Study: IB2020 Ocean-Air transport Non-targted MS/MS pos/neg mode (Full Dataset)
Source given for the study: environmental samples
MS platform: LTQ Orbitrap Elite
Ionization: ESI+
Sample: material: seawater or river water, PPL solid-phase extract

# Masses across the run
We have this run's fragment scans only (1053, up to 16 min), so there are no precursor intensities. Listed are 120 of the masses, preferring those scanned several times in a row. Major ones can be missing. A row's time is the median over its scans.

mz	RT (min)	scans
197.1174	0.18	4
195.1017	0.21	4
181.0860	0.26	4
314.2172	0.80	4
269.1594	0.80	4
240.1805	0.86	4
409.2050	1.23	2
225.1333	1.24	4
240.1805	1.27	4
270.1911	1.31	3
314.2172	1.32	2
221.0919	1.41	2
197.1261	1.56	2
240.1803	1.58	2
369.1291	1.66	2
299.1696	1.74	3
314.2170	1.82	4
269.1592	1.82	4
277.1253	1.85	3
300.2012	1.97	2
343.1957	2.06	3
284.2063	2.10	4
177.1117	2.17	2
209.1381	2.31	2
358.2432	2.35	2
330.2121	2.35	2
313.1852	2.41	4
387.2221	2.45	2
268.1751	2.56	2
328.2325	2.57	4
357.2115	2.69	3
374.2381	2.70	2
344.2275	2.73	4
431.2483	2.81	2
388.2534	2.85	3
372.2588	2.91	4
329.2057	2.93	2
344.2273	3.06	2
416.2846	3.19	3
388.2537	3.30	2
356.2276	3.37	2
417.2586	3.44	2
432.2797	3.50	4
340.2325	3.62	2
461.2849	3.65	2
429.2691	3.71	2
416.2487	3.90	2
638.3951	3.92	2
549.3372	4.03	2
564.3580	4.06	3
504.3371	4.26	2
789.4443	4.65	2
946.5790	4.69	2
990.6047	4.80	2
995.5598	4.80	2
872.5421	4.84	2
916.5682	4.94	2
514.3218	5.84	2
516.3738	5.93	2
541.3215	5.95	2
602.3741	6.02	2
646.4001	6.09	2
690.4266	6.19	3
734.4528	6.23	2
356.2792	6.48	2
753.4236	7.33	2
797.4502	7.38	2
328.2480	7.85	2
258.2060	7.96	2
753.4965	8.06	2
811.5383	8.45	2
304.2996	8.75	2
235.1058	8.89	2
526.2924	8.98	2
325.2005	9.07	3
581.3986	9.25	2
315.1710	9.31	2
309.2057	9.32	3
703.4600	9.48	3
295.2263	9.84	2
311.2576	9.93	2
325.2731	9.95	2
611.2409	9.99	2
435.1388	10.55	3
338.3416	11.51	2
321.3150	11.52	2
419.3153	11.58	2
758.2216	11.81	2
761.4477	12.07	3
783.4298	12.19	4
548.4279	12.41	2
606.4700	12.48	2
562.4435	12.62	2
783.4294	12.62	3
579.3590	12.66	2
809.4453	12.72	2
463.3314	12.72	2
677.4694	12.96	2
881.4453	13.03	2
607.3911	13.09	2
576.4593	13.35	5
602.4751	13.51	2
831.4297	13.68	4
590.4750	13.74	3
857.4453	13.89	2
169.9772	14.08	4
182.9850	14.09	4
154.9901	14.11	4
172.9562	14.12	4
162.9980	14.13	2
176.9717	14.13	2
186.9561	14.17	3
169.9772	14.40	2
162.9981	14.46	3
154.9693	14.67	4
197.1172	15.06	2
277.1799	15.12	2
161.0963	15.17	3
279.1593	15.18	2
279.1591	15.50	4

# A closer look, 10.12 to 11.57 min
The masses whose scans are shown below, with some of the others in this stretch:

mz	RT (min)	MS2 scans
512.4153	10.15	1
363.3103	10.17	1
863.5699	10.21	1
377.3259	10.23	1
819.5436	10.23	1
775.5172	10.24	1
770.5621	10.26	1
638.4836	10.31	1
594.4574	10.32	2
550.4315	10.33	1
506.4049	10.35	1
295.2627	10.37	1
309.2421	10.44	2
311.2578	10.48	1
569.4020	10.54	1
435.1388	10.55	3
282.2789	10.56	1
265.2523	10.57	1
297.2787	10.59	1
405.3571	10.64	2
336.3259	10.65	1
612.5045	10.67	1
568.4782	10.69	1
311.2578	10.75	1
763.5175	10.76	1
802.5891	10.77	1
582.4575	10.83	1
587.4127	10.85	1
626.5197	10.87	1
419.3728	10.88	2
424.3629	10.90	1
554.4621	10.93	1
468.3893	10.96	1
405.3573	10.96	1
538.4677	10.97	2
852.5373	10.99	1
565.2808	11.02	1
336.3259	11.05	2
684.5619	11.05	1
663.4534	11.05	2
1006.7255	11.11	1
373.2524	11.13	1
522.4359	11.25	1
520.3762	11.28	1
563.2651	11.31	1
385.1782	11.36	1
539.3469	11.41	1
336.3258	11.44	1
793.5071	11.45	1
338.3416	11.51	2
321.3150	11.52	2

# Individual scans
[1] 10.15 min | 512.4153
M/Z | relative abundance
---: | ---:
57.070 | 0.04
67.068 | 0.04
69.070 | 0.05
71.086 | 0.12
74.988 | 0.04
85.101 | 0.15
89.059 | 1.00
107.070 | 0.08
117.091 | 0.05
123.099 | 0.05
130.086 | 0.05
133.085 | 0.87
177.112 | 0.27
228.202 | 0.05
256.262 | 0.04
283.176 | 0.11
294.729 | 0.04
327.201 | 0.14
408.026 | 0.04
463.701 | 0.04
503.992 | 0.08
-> Likely formula C26H54O8 ([M+NH4]+, ion C26H58NO8+). Likely class: Organooxygen compounds.
Peaks:
327.201 = C14H31O8+
256.262 = C16H34NO+
177.112 = C8H17O4+
117.091 = C6H13O2+
107.070 = C4H11O3+
89.059 = C4H9O2+
85.101 = C6H13+
71.086 = C5H11+
69.070 = C5H9+
57.070 = C4H9+
Possible structures for C26H54O8 [M+NH4]+ (probability):
Dodecylheptaglycol, CCCCCCCCCCCCOCCOCCOCCOCCOCCOCCOCCO: 0.32
CCCCCCCCCCC(C)OCCOCCOCCOCCOCCOCCOCCO (in silico): 0.04
none of these: 0.64

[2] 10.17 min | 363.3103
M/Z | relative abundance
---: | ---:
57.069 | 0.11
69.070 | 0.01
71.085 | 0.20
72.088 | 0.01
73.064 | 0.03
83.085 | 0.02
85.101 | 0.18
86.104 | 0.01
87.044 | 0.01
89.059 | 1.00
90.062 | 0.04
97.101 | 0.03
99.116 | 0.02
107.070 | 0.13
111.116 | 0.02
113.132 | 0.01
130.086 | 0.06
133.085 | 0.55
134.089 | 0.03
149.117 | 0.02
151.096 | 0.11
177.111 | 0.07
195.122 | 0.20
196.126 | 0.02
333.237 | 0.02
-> Formula C20H42O5, ion [M+H]+. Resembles 3,6,9,12-Tetraoxatetracosan-1-ol (CCCCCCCCCCCCOCCOCCOCCOCCO) but not peak for peak; possibly an isomer. The spectrum does not place double bonds or branches.
Peaks:
195.122 = C8H19O5+
151.096 = C6H15O4+
113.132 = C8H17+
111.116 = C8H15+
107.070 = C4H11O3+
99.116 = C7H15+
97.101 = C7H13+
87.044 = C4H7O2+
85.101 = C6H13+
83.085 = C6H11+
73.064 = C4H9O+
71.085 = C5H11+
69.070 = C5H9+
57.069 = C4H9+

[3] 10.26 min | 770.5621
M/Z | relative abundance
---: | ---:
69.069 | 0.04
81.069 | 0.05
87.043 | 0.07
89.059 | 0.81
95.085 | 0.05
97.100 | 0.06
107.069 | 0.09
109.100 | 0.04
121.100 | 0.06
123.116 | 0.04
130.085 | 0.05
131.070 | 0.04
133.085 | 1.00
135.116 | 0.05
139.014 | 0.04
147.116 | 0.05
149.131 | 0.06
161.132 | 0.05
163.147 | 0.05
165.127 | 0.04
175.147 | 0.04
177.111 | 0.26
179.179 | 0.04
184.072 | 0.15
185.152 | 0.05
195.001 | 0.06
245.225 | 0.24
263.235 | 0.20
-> Best ion formula, uncertain: C39H80NO13+.
Peaks:
263.235 = C18H31O+
245.225 = C18H29+
185.152 = C11H21O2+
177.111 = C8H17O4+
163.147 = C12H19+
161.132 = C12H17+
149.131 = C11H17+
147.116 = C11H15+
135.116 = C10H15+
131.070 = C6H11O3+
121.100 = C9H13+
107.069 = C4H11O3+
97.100 = C7H13+
95.085 = C7H11+
89.059 = C4H9O2+
87.043 = C4H7O2+
81.069 = C6H9+
69.069 = C5H9+

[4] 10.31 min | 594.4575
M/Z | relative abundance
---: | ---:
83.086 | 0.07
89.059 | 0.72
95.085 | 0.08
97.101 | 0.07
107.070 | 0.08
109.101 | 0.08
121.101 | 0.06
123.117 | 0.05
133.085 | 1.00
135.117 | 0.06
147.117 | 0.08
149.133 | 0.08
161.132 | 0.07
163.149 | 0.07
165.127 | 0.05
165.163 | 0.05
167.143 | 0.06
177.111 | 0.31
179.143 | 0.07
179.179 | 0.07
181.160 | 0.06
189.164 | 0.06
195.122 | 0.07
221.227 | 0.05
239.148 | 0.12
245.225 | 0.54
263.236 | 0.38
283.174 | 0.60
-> Likely formula C31H60O9 ([M+NH4]+, ion C31H64NO9+).
Peaks:
283.174 = C12H27O7+
263.236 = C18H31O+
245.225 = C18H29+
239.148 = C10H23O6+
195.122 = C8H19O5+
179.179 = C13H23+
167.143 = C11H19O+
165.163 = C12H21+
165.127 = C11H17O+
161.132 = C12H17+
149.133 = C11H17+
147.117 = C11H15+
135.117 = C10H15+
123.117 = C9H15+
121.101 = C9H13+
109.101 = C8H13+
107.070 = C4H11O3+
97.101 = C7H13+
95.085 = C7H11+
83.086 = C6H11+

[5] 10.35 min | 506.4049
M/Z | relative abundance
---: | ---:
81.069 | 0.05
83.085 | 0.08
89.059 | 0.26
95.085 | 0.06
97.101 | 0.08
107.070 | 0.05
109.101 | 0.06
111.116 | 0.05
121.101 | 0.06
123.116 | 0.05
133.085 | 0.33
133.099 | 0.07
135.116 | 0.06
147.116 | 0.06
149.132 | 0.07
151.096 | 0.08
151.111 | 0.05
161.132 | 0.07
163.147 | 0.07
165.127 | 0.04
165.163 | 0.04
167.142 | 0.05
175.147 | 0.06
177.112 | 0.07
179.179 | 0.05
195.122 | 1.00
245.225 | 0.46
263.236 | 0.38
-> Best ion formula, uncertain: C27H56NO7+. Another ion of the same compound would help confirm this.
Peaks:
263.236 = C18H31O+
245.225 = C18H29+
195.122 = C8H19O5+
179.179 = C13H23+
175.147 = C13H19+
167.142 = C11H19O+
165.127 = C11H17O+
163.147 = C12H19+
161.132 = C12H17+
151.111 = C10H15O+
151.096 = C6H15O4+
149.132 = C11H17+
147.116 = C11H15+
135.116 = C10H15+
123.116 = C9H15+
121.101 = C9H13+
111.116 = C8H15+
109.101 = C8H13+
107.070 = C4H11O3+
97.101 = C7H13+
95.085 = C7H11+
83.085 = C6H11+
81.069 = C6H9+

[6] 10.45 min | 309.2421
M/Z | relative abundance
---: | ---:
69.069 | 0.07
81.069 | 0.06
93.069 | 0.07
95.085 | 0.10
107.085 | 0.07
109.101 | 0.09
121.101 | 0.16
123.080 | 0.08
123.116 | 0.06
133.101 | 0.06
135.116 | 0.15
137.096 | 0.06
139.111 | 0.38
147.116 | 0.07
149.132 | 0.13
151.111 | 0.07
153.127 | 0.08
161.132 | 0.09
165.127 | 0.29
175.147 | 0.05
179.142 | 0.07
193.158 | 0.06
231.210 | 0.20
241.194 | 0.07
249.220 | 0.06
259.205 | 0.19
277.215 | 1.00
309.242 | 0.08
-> A weak lead: FA 18:3;O methyl ester, C19H32O3, [M+H]+.
Peaks:
309.242 = C19H33O3+ precursor
277.215 = C18H29O2+ (CH4O lost)
259.205 = C18H27O+
249.220 = C17H29O+ (C2H4O2 lost)
241.194 = C18H25+
231.210 = C17H27+ (C2H6O3 lost)
193.158 = C13H21O+
179.142 = C12H19O+
175.147 = C13H19+
165.127 = C11H17O+
161.132 = C12H17+
153.127 = C10H17O+
151.111 = C10H15O+
149.132 = C11H17+
147.116 = C11H15+
139.111 = C9H15O+
137.096 = C9H13O+
135.116 = C10H15+
123.116 = C9H15+
123.080 = C8H11O+
121.101 = C9H13+
109.101 = C8H13+
107.085 = C8H11+
95.085 = C7H11+
93.069 = C7H9+
81.069 = C6H9+
69.069 = C5H9+

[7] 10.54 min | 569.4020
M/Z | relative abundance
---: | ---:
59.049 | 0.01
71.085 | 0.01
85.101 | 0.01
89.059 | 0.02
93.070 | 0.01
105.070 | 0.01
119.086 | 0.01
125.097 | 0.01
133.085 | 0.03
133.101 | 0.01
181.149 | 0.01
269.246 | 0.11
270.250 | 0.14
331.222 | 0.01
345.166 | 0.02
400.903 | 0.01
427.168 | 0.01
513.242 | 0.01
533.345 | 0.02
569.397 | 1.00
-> Best ion formula, uncertain: C28H53N6O6+. The call may need more than this one scan.

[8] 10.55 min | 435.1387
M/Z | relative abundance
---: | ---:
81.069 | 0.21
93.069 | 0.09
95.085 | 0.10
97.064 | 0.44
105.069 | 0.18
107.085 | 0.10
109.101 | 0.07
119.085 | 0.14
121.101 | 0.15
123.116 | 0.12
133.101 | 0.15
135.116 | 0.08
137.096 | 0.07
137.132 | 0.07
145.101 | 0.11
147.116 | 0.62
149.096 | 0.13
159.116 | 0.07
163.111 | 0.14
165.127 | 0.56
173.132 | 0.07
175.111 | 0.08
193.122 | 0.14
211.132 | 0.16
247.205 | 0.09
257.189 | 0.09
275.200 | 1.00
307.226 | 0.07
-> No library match. Ranked ion formulas (unconfirmed): C20H28BrN4O2+ 0.11. By mass alone: 173.132 C13H17+, 165.127 C11H17O+, 163.111 C11H15O+, 159.116 C12H15+, 149.096 C10H13O+, 147.116 C11H15+, 145.101 C11H13+, 137.132 C10H17+, 137.096 C9H13O+, 135.116 C10H15+, 123.116 C9H15+, 121.101 C9H13+, 119.085 C9H11+, 109.101 C8H13+, 107.085 C8H11+, 105.069 C8H9+, 97.064 C6H9O+, 95.085 C7H11+, 93.069 C7H9+, 81.069 C6H9+.

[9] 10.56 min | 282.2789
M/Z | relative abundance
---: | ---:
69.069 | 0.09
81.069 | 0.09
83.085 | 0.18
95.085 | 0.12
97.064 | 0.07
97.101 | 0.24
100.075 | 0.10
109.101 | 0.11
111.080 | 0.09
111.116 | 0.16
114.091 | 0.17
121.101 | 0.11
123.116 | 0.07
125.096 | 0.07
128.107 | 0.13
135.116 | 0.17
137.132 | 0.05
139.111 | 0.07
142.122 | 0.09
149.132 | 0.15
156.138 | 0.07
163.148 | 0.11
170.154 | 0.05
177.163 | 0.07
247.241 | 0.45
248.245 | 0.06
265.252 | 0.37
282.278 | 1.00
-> A weak lead: FA 18:1 amide, C18H35NO, [M+H]+.
Peaks:
282.278 = C18H36NO+ precursor
265.252 = C18H33O+ (NH3 lost)
247.241 = C18H31+ (H2O + NH3 lost)
170.154 = C10H20NO+
156.138 = C9H18NO+
149.132 = C11H17+
142.122 = C8H16NO+
139.111 = C9H15O+
137.132 = C10H17+
135.116 = C10H15+
128.107 = C7H14NO+
125.096 = C8H13O+
123.116 = C9H15+
121.101 = C9H13+
114.091 = C6H12NO+
111.116 = C8H15+
111.080 = C7H11O+
109.101 = C8H13+
100.075 = C5H10NO+
97.101 = C7H13+
97.064 = C6H9O+
95.085 = C7H11+
83.085 = C6H11+
81.069 = C6H9+
69.069 = C5H9+

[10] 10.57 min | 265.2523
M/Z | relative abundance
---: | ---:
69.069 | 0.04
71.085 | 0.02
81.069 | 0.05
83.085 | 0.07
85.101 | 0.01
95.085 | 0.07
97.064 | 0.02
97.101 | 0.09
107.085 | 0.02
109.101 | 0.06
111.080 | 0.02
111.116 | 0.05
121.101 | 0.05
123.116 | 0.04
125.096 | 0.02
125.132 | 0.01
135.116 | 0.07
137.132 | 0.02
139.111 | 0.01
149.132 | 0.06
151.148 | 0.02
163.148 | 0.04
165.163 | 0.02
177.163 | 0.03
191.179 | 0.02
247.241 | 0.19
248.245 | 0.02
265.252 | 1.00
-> Elutes with scan 9, and together they fit one molecule, C18H35NO, as [M+H]+ there and [M+H-NH3]+ here. The ion is then C18H33O+.
Peaks:
265.252 = C18H33O+ precursor
247.241 = C18H31+ (H2O lost)
191.179 = C14H23+ (C4H10O lost)
177.163 = C13H21+ (C5H12O lost)
165.163 = C12H21+
163.148 = C12H19+
151.148 = C11H19+
149.132 = C11H17+
139.111 = C9H15O+
137.132 = C10H17+
135.116 = C10H15+
125.132 = C9H17+
125.096 = C8H13O+
123.116 = C9H15+
121.101 = C9H13+
111.116 = C8H15+
111.080 = C7H11O+
109.101 = C8H13+
107.085 = C8H11+
97.101 = C7H13+
97.064 = C6H9O+
95.085 = C7H11+
85.101 = C6H13+
83.085 = C6H11+
81.069 = C6H9+
71.085 = C5H11+
69.069 = C5H9+

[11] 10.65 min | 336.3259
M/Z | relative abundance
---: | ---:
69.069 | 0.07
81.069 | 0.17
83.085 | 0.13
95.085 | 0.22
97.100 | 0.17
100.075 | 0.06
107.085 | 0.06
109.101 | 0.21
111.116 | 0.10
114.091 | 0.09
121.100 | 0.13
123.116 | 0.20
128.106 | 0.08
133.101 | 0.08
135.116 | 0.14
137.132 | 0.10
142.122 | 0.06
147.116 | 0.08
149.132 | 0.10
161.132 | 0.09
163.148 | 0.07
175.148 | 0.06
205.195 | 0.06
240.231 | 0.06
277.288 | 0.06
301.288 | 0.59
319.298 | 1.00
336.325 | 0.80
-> Composition C22H42NO+; not identified further.
Peaks:
336.325 = C22H42NO+ precursor
319.298 = C22H39O+ (NH3 lost)
301.288 = C22H37+ (H2O + NH3 lost)
277.288 = C20H37+ (C2H5NO lost)
240.231 = C15H30NO+ (C7H12 lost)
205.195 = C15H25+
175.148 = C13H19+
163.148 = C12H19+
161.132 = C12H17+
149.132 = C11H17+
147.116 = C11H15+
142.122 = C8H16NO+
137.132 = C10H17+
135.116 = C10H15+
128.106 = C7H14NO+
123.116 = C9H15+
121.100 = C9H13+
114.091 = C6H12NO+
111.116 = C8H15+
109.101 = C8H13+
107.085 = C8H11+
100.075 = C5H10NO+
97.100 = C7H13+
95.085 = C7H11+
83.085 = C6H11+
81.069 = C6H9+
69.069 = C5H9+

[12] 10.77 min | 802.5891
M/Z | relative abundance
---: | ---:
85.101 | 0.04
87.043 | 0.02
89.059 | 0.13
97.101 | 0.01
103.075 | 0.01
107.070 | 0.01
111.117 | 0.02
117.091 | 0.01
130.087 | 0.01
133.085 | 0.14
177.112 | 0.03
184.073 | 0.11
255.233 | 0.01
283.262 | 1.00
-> Likely CCCCCCCCCCCCCCCC(=O)OCCOCCOCCOCCOCCOCCOCCOCCOCCOCCOCCOCCO or a close isomer (C40H80O14, [M+NH4]+).
Peaks:
283.262 = C18H35O2+
89.059 = C4H9O2+
85.101 = C6H13+

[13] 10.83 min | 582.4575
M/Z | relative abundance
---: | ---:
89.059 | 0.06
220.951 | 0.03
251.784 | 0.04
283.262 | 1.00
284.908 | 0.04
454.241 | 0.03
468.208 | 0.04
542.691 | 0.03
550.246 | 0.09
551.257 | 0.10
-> [M+NH4]+ of C30H60O9; a weak lead is CCCCCCCCCCCCCCCC(=O)OCCOCCOCCOCCOCCOCCOCCO or something close to it. This scan alone may not settle the call.
Peaks:
283.262 = C18H35O2+
89.059 = C4H9O2+

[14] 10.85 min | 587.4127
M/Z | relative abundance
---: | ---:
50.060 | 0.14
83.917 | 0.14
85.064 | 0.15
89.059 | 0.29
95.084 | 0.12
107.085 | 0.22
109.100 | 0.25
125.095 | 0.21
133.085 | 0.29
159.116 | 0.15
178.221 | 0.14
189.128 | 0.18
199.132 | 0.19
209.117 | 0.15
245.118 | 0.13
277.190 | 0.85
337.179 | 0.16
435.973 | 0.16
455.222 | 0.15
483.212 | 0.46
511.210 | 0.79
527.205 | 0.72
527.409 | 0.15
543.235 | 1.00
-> Appears at about the same time as scan 13, and together they fit one molecule, C30H60O9, as [M+NH4]+ there and [M+Na]+ here. So this ion is probably C30H60NaO9+.

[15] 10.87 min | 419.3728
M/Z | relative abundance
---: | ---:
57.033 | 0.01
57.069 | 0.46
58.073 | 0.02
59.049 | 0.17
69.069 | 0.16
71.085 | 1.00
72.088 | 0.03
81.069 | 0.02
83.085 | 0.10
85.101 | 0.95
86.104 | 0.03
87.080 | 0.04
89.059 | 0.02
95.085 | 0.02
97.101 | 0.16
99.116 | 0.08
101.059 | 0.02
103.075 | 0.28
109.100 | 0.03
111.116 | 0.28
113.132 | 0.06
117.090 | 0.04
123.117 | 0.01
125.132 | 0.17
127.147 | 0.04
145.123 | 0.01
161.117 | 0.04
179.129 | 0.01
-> Likely formula C24H50O5 ([M+H]+, ion C24H51O5+). Likely class: Organooxygen compounds.
Peaks:
161.117 = C8H17O3+
125.132 = C9H17+
113.132 = C8H17+
111.116 = C8H15+
103.075 = C5H11O2+
99.116 = C7H15+
97.101 = C7H13+
87.080 = C5H11O+
85.101 = C6H13+
83.085 = C6H11+
71.085 = C5H11+
69.069 = C5H9+
59.049 = C3H7O+
57.069 = C4H9+
Possible structures for C24H50O5 [M+H]+ (probability):
CCCCCCCCCCCCOCC(C)OCC(C)OCC(C)OCC(C)O: 0.09
CCCCCCCCCCCCCOCC(C)OCC(C)OCC(C)OCCO (in silico): 0.03
none of these: 0.88

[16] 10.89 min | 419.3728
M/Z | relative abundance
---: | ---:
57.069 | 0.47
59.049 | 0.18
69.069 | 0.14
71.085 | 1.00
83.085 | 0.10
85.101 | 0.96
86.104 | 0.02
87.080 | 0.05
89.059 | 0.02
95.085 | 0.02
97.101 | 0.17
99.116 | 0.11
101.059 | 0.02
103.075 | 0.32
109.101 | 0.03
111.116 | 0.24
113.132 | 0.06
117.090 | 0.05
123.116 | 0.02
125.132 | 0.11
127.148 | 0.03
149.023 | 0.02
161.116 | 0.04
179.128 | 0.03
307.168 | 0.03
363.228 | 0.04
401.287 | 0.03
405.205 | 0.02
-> Likely formula C24H50O5 ([M+H]+, ion C24H51O5+). Likely class: Organooxygen compounds.
Peaks:
161.116 = C8H17O3+
125.132 = C9H17+
117.090 = C6H13O2+
113.132 = C8H17+
111.116 = C8H15+
103.075 = C5H11O2+
99.116 = C7H15+
97.101 = C7H13+
87.080 = C5H11O+
85.101 = C6H13+
83.085 = C6H11+
71.085 = C5H11+
69.069 = C5H9+
59.049 = C3H7O+
57.069 = C4H9+
Possible structures for C24H50O5 [M+H]+ (probability):
CCCCCCCCCCCCOCC(C)OCC(C)OCC(C)OCC(C)O: 0.09
CCCCCCCCCCCCCOCC(C)OCC(C)OCC(C)OCCO (in silico): 0.03
none of these: 0.88

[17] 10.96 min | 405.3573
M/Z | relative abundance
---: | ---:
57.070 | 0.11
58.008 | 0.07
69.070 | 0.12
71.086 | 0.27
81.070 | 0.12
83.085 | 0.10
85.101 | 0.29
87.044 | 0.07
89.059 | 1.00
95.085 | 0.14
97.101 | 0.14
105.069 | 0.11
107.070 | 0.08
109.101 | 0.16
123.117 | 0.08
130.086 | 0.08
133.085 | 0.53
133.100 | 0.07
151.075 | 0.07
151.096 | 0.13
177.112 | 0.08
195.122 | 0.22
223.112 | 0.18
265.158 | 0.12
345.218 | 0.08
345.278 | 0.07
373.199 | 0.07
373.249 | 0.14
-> Likely formula C23H48O5 ([M+H]+, ion C23H49O5+). Likely class: Organooxygen compounds.
Peaks:
195.122 = C8H19O5+
151.096 = C6H15O4+
123.117 = C9H15+
109.101 = C8H13+
107.070 = C4H11O3+
105.069 = C8H9+
97.101 = C7H13+
95.085 = C7H11+
87.044 = C4H7O2+
85.101 = C6H13+
83.085 = C6H11+
81.070 = C6H9+
71.086 = C5H11+
69.070 = C5H9+
57.070 = C4H9+

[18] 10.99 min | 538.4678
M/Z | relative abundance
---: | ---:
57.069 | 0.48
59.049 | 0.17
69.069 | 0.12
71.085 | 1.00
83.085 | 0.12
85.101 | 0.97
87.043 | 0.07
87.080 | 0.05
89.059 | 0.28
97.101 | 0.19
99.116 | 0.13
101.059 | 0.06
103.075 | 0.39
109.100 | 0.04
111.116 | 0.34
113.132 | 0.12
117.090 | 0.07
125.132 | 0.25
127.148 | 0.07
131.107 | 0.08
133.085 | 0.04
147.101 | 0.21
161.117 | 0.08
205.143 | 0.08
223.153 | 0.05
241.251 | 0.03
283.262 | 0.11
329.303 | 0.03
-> Likely formula C29H60O7 ([M+NH4]+, ion C29H64NO7+). Likely class: Organooxygen compounds.
Peaks:
283.262 = C18H35O2+
223.153 = C10H23O5+
205.143 = C10H21O4+
161.117 = C8H17O3+
147.101 = C7H15O3+
131.107 = C7H15O2+
127.148 = C9H19+
125.132 = C9H17+
117.090 = C6H13O2+
113.132 = C8H17+
111.116 = C8H15+
103.075 = C5H11O2+
101.059 = C5H9O2+
99.116 = C7H15+
97.101 = C7H13+
87.080 = C5H11O+
87.043 = C4H7O2+
85.101 = C6H13+
83.085 = C6H11+
71.085 = C5H11+
69.069 = C5H9+
59.049 = C3H7O+
57.069 = C4H9+
Possible structures for C29H60O7 [M+NH4]+ (probability):
CCCCCCCCCCCCCOCC(C)OCC(C)OCC(C)OCC(C)OCCOCCO: 0.25
CCCCCCCCCCCCCCOCC(C)OCC(C)OCC(C)OCCOCCOCCO: 0.04
CCCCCCCCCCCCCCCOCC(C)OCC(C)OCCOCCOCCOCCO: 0.03
none of these: 0.68

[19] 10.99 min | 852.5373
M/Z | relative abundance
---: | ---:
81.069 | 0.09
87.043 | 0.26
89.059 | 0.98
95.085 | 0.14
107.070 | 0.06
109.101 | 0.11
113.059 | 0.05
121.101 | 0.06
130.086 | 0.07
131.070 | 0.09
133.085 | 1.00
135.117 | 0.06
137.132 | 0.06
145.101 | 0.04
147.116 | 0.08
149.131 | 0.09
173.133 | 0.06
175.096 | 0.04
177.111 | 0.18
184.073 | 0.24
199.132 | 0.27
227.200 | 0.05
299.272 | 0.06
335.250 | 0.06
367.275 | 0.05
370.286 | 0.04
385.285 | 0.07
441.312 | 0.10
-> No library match. No confident formula. By mass alone: 147.116 C11H15+, 137.132 C10H17+, 131.070 C6H11O3+, 130.086 C6H12NO2+, 109.101 C8H13+, 107.070 C4H11O3+, 95.085 C7H11+, 89.059 C4H9O2+, 87.043 C4H7O2+, 81.069 C6H9+.

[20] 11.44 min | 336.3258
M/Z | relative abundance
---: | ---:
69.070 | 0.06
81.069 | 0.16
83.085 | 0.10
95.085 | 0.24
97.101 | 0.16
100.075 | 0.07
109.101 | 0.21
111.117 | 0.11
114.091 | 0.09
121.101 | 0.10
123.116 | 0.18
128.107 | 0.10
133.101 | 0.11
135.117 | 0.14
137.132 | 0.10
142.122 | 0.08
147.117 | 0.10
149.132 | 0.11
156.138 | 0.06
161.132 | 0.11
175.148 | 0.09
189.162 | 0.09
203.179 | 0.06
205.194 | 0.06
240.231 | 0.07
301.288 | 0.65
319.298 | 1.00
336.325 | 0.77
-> Composition C22H42NO+; not identified further.
Peaks:
336.325 = C22H42NO+ precursor
319.298 = C22H39O+ (NH3 lost)
301.288 = C22H37+ (H2O + NH3 lost)
240.231 = C15H30NO+ (C7H12 lost)
205.194 = C15H25+
175.148 = C13H19+
161.132 = C12H17+
156.138 = C9H18NO+
149.132 = C11H17+
147.117 = C11H15+
142.122 = C8H16NO+
137.132 = C10H17+
135.117 = C10H15+
128.107 = C7H14NO+
123.116 = C9H15+
121.101 = C9H13+
114.091 = C6H12NO+
111.117 = C8H15+
109.101 = C8H13+
100.075 = C5H10NO+
97.101 = C7H13+
95.085 = C7H11+
83.085 = C6H11+
81.069 = C6H9+
69.070 = C5H9+

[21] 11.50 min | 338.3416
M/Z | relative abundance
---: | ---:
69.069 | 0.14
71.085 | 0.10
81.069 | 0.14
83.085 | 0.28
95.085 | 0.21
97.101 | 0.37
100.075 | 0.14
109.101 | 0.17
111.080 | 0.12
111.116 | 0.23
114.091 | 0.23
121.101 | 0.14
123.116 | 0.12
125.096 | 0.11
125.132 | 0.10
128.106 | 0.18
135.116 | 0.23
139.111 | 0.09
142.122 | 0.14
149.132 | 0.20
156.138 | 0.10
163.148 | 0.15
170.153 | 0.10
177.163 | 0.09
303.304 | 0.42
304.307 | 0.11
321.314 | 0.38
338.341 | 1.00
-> FA 22:1 amide, C22H43NO, [M+H]+ (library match). The chain is known only by its carbons and double bonds. (fatty acid amide).
Peaks:
338.341 = C22H44NO+ precursor
321.314 = C22H41O+ (NH3 lost)
303.304 = C22H39+ (H2O + NH3 lost)
177.163 = C13H21+
170.153 = C10H20NO+
163.148 = C12H19+
156.138 = C9H18NO+
149.132 = C11H17+
142.122 = C8H16NO+
139.111 = C9H15O+
135.116 = C10H15+
128.106 = C7H14NO+
125.132 = C9H17+
125.096 = C8H13O+
123.116 = C9H15+
121.101 = C9H13+
114.091 = C6H12NO+
111.116 = C8H15+
111.080 = C7H11O+
109.101 = C8H13+
100.075 = C5H10NO+
97.101 = C7H13+
95.085 = C7H11+
83.085 = C6H11+
81.069 = C6H9+
71.085 = C5H11+
69.069 = C5H9+

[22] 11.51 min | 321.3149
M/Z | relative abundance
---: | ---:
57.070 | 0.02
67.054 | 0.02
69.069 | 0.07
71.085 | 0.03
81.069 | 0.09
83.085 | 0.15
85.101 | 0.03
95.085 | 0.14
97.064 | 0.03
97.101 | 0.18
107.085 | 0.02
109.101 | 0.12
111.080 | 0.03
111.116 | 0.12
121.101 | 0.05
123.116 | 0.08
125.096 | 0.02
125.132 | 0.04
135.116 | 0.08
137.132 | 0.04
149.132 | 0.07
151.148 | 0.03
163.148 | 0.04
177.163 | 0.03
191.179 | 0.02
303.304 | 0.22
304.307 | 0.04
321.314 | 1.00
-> Elutes with scan 21, and the two masses fit one molecule, C22H43NO, as [M+H]+ there and [M+H-NH3]+ here. That would make the ion C22H41O+.
Peaks:
321.314 = C22H41O+ precursor
303.304 = C22H39+ (H2O lost)
191.179 = C14H23+
177.163 = C13H21+
163.148 = C12H19+
151.148 = C11H19+
149.132 = C11H17+
137.132 = C10H17+
135.116 = C10H15+
125.132 = C9H17+
125.096 = C8H13O+
123.116 = C9H15+
121.101 = C9H13+
111.116 = C8H15+
111.080 = C7H11O+
109.101 = C8H13+
107.085 = C8H11+
97.101 = C7H13+
97.064 = C6H9O+
95.085 = C7H11+
85.101 = C6H13+
83.085 = C6H11+
81.069 = C6H9+
71.085 = C5H11+
69.069 = C5H9+
67.054 = C5H7+
57.070 = C4H9+

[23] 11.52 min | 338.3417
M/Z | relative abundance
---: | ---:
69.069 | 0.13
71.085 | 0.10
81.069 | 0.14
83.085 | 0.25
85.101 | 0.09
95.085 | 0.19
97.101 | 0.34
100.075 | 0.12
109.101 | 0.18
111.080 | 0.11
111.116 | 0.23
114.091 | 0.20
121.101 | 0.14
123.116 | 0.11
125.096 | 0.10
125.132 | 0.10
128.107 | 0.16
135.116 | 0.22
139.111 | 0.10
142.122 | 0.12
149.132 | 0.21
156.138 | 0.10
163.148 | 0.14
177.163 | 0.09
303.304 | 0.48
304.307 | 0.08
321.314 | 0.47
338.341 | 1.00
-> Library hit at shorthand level: FA 22:1 amide | C22H43NO | [M+H]+. Double-bond position and branching are not determined.
Peaks:
338.341 = C22H44NO+ precursor
321.314 = C22H41O+ (NH3 lost)
303.304 = C22H39+ (H2O + NH3 lost)
177.163 = C13H21+
163.148 = C12H19+
156.138 = C9H18NO+
149.132 = C11H17+
142.122 = C8H16NO+
139.111 = C9H15O+
135.116 = C10H15+
128.107 = C7H14NO+
125.132 = C9H17+
125.096 = C8H13O+
123.116 = C9H15+
121.101 = C9H13+
114.091 = C6H12NO+
111.116 = C8H15+
111.080 = C7H11O+
109.101 = C8H13+
100.075 = C5H10NO+
97.101 = C7H13+
95.085 = C7H11+
85.101 = C6H13+
83.085 = C6H11+
81.069 = C6H9+

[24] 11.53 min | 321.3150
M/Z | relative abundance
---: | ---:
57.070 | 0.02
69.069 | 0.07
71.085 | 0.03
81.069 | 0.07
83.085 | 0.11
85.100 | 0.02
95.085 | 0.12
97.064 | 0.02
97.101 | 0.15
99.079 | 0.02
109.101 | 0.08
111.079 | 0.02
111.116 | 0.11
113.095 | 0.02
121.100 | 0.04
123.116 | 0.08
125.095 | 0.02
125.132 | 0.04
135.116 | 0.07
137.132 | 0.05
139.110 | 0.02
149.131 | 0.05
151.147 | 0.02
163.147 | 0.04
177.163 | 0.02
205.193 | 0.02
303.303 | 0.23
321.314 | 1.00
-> Elutes with scan 21, and together they fit one molecule, C22H43NO, as [M+H]+ there and [M+H-NH3]+ here. That would make the ion C22H41O+.
Peaks:
321.314 = C22H41O+ precursor
303.303 = C22H39+ (H2O lost)
205.193 = C15H25+
177.163 = C13H21+
163.147 = C12H19+
151.147 = C11H19+
149.131 = C11H17+
139.110 = C9H15O+
137.132 = C10H17+
135.116 = C10H15+
125.132 = C9H17+
125.095 = C8H13O+
123.116 = C9H15+
121.100 = C9H13+
113.095 = C7H13O+
111.116 = C8H15+
111.079 = C7H11O+
109.101 = C8H13+
99.079 = C6H11O+
97.101 = C7H13+
97.064 = C6H9O+
95.085 = C7H11+
85.100 = C6H13+
83.085 = C6H11+
81.069 = C6H9+
71.085 = C5H11+
69.069 = C5H9+
57.070 = C4H9+

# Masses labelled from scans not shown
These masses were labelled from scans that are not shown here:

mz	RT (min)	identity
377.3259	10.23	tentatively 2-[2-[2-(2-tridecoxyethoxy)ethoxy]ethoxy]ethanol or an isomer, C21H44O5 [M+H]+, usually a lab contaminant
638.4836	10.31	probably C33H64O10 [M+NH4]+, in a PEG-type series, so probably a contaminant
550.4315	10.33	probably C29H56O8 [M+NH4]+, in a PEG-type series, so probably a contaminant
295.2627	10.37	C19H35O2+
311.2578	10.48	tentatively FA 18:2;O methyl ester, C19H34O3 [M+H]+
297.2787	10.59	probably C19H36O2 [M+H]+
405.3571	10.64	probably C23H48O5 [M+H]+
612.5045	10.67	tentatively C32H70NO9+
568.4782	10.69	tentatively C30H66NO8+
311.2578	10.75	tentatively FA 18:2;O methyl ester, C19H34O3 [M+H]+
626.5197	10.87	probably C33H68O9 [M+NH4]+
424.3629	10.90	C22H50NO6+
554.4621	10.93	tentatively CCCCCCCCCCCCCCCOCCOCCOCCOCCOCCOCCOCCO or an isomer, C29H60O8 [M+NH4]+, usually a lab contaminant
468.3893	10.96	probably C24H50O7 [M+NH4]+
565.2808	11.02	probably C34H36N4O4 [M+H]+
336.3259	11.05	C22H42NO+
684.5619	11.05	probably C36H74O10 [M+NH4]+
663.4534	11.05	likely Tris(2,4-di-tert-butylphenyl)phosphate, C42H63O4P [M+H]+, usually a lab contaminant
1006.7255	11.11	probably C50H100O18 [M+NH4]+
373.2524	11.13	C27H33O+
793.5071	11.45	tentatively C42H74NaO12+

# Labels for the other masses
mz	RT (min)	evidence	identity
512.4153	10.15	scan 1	probably C26H54O8 [M+NH4]+
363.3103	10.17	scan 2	tentatively 3,6,9,12-Tetraoxatetracosan-1-ol or an isomer, C20H42O5 [M+H]+, usually a lab contaminant
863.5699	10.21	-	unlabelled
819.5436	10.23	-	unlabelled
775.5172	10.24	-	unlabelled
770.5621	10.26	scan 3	tentatively C39H80NO13+
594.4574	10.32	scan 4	probably C31H60O9 [M+NH4]+, in a PEG-type series, so probably a contaminant
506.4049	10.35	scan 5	tentatively C27H56NO7+, in a PEG-type series, so probably a contaminant
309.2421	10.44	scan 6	tentatively FA 18:3;O methyl ester, C19H32O3 [M+H]+
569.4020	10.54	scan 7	tentatively C28H53N6O6+
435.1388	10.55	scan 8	unlabelled
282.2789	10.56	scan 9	tentatively FA 18:1 amide, C18H35NO [M+H]+, usually a lab contaminant
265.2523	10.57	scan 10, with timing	probably [M+H-NH3]+ of the molecule that gives 282.2789 (tentatively FA 18:1 amide), usually a lab contaminant
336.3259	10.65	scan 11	C22H42NO+
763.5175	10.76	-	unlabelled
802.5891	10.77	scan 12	likely CCCCCCCCCCCCCCCC(=O)OCCOCCOCCOCCOCCOCCOCCOCCOCCOCCOCCOCCO or an isomer, C40H80O14 [M+NH4]+, usually a lab contaminant
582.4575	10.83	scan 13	tentatively CCCCCCCCCCCCCCCC(=O)OCCOCCOCCOCCOCCOCCOCCO or an isomer, C30H60O9 [M+NH4]+, usually a lab contaminant
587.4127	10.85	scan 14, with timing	probably [M+Na]+ of the molecule that gives 582.4575 (tentatively CCCCCCCCCCCCCCCC(=O)OCCOCCOCCOCCOCCOCCOCCO or an isomer), usually a lab contaminant
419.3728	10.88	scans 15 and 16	probably C24H50O5 [M+H]+
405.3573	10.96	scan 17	probably C23H48O5 [M+H]+
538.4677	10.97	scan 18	probably C29H60O7 [M+NH4]+
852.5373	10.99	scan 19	unlabelled
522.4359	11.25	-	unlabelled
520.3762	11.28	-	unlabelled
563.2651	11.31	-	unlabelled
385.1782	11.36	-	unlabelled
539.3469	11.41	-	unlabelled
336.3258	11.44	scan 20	C22H42NO+
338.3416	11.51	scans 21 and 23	putatively FA 22:1 amide, C22H43NO [M+H]+, usually a lab contaminant
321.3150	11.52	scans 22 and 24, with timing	probably [M+H-NH3]+ of the molecule that gives 338.3416 (putatively FA 22:1 amide), usually a lab contaminant

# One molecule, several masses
- At 10.56 min, 2 masses probably come from one molecule, tentatively FA 18:1 amide (C18H35NO), usually a lab contaminant: 282.2789 [M+H]+ and 265.2523 [M+H-NH3]+.
- At 10.83 min, 2 masses probably come from one molecule, tentatively CCCCCCCCCCCCCCCC(=O)OCCOCCOCCOCCOCCOCCOCCO or an isomer (C30H60O9), usually a lab contaminant: 582.4575 [M+NH4]+ and 587.4127 [M+Na]+.
- At 11.51 min, 2 masses probably come from one molecule, putatively FA 22:1 amide (C22H43NO), usually a lab contaminant: 338.3416 [M+H]+ and 321.3150 [M+H-NH3]+.